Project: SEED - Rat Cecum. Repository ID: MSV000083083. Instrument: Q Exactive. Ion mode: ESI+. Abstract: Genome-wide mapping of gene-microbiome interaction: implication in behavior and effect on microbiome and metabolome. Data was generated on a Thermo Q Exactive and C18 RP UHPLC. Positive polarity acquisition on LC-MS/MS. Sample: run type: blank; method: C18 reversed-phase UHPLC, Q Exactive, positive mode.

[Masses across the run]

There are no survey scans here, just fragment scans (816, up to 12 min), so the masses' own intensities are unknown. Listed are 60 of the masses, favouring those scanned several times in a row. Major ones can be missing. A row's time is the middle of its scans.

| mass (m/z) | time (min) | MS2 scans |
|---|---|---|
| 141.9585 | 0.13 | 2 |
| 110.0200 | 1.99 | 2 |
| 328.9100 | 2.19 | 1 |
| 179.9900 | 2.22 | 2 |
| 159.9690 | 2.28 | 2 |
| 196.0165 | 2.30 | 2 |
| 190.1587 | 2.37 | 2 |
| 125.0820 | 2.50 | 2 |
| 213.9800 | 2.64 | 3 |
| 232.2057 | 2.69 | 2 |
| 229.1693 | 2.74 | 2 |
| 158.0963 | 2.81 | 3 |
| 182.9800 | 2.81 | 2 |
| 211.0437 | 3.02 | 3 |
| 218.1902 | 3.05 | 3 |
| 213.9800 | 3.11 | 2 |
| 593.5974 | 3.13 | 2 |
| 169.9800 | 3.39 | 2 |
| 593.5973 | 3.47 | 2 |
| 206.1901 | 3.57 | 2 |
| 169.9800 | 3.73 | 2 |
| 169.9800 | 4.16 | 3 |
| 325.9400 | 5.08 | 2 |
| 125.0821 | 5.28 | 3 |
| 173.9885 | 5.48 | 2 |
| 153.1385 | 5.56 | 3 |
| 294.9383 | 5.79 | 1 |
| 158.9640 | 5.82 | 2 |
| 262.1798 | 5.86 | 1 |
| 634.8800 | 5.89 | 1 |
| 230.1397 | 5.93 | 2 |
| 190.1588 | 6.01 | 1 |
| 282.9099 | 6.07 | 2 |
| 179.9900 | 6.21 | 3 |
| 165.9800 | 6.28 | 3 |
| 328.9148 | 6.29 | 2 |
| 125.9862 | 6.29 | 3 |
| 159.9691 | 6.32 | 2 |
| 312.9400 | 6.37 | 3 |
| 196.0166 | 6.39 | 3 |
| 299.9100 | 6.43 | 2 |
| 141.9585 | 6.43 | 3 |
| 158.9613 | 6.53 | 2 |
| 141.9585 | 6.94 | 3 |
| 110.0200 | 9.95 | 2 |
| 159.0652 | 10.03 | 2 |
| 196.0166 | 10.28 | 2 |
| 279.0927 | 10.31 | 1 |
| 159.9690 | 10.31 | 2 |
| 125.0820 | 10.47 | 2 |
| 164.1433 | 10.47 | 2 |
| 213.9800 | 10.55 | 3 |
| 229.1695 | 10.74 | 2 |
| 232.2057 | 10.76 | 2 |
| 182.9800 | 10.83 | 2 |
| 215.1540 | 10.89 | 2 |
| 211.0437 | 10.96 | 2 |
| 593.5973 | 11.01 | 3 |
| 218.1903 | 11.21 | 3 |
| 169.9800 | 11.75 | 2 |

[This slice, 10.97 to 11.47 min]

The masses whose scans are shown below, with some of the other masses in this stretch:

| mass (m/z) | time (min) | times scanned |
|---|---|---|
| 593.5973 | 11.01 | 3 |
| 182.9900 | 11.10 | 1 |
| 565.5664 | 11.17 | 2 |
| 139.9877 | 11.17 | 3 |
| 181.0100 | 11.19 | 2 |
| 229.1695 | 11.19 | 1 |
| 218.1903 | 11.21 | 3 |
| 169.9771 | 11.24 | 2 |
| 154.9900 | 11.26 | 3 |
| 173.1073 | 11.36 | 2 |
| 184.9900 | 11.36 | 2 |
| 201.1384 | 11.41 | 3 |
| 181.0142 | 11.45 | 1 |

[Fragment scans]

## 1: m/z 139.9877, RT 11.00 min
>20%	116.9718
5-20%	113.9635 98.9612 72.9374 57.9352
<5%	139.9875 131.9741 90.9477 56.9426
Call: Reads as inorganic or metal-containing ion.

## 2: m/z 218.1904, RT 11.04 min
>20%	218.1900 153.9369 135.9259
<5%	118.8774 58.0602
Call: Tentative composition C15H24N+.

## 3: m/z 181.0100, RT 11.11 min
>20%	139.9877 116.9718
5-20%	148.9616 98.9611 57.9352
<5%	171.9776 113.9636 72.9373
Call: Reads as inorganic or metal-containing ion.

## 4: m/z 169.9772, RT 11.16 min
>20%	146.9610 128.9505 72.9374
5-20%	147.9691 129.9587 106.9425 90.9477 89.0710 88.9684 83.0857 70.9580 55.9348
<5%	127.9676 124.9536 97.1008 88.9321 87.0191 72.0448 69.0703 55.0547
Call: Reads as inorganic or metal-containing ion.

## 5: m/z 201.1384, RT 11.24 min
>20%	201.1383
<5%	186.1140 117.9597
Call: The ion is C13H17N2+. This scan alone may not settle the call.

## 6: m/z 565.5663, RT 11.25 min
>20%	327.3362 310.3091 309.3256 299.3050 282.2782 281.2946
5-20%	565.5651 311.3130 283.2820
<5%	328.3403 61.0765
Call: [M+H]+ of C36H72N2O2; a weak lead is N-[2-(hexadecanoylamino)ethyl]octadecanamide, CCCCCCCCCCCCCCCCCC(=O)NCCNC(=O)CCCCCCCCCCCCCCC or something close to it. Likely class: Fatty Acyls.
Assigned peaks: 281.2946 C18H37N2+; 282.2782 C18H36NO+; 299.3050 C18H39N2O+; 309.3256 C20H41N2+; 310.3091 C20H40NO+; 327.3362 C20H43N2O+; 565.5651 C36H73N2O2+ precursor
Chance of each structure for C36H72N2O2 [M+H]+: N-[2-(hexadecanoylamino)ethyl]octadecanamide, CCCCCCCCCCCCCCCCCC(=O)NCCNC(=O)CCCCCCCCCCCCCCC: 43%; none of these: 57%

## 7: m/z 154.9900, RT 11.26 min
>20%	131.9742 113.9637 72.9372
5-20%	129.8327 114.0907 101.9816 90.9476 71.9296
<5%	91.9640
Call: Reads as inorganic or metal-containing ion.

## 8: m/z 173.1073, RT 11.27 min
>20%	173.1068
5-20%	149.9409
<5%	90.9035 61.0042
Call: Tentative composition C11H13N2+.

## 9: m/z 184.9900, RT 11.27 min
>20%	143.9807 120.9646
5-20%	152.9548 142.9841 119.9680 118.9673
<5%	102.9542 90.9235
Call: Reads as inorganic or metal-containing ion.

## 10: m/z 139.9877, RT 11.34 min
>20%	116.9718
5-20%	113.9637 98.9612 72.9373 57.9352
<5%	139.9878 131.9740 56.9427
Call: Reads as inorganic or metal-containing ion.

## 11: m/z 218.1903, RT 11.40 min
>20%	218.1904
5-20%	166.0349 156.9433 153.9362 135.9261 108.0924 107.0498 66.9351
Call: Tentative composition C15H24N+.

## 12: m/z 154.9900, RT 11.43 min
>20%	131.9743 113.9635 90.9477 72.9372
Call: Reads as inorganic or metal-containing ion.

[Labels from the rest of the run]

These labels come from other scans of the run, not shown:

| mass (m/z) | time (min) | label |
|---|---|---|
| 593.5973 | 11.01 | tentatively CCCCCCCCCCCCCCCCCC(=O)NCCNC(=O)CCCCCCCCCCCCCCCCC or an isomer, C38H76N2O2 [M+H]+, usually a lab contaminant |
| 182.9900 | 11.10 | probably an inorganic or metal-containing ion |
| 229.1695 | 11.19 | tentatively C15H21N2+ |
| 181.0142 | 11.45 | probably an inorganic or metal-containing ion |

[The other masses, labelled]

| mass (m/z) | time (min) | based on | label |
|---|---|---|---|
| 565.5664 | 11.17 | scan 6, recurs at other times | tentatively N-[2-(hexadecanoylamino)ethyl]octadecanamide or an isomer, C36H72N2O2 [M+H]+, usually a lab contaminant (perhaps background, or a peak's tail) |
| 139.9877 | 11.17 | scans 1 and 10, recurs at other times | probably an inorganic or metal-containing ion (perhaps background, or a peak's tail) |
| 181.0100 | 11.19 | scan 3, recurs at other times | probably an inorganic or metal-containing ion (perhaps background, or a peak's tail) |
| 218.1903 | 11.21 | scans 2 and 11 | tentatively C15H24N+ |
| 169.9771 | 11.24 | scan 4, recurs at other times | probably an inorganic or metal-containing ion (perhaps background, or a peak's tail) |
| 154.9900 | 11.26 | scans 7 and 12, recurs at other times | probably an inorganic or metal-containing ion (perhaps background, or a peak's tail) |
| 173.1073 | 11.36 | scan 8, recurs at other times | tentatively C11H13N2+ (perhaps background, or a peak's tail) |
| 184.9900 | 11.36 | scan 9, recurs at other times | probably an inorganic or metal-containing ion (perhaps background, or a peak's tail) |
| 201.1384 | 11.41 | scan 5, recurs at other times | probably C13H17N2+ (perhaps background, or a peak's tail) |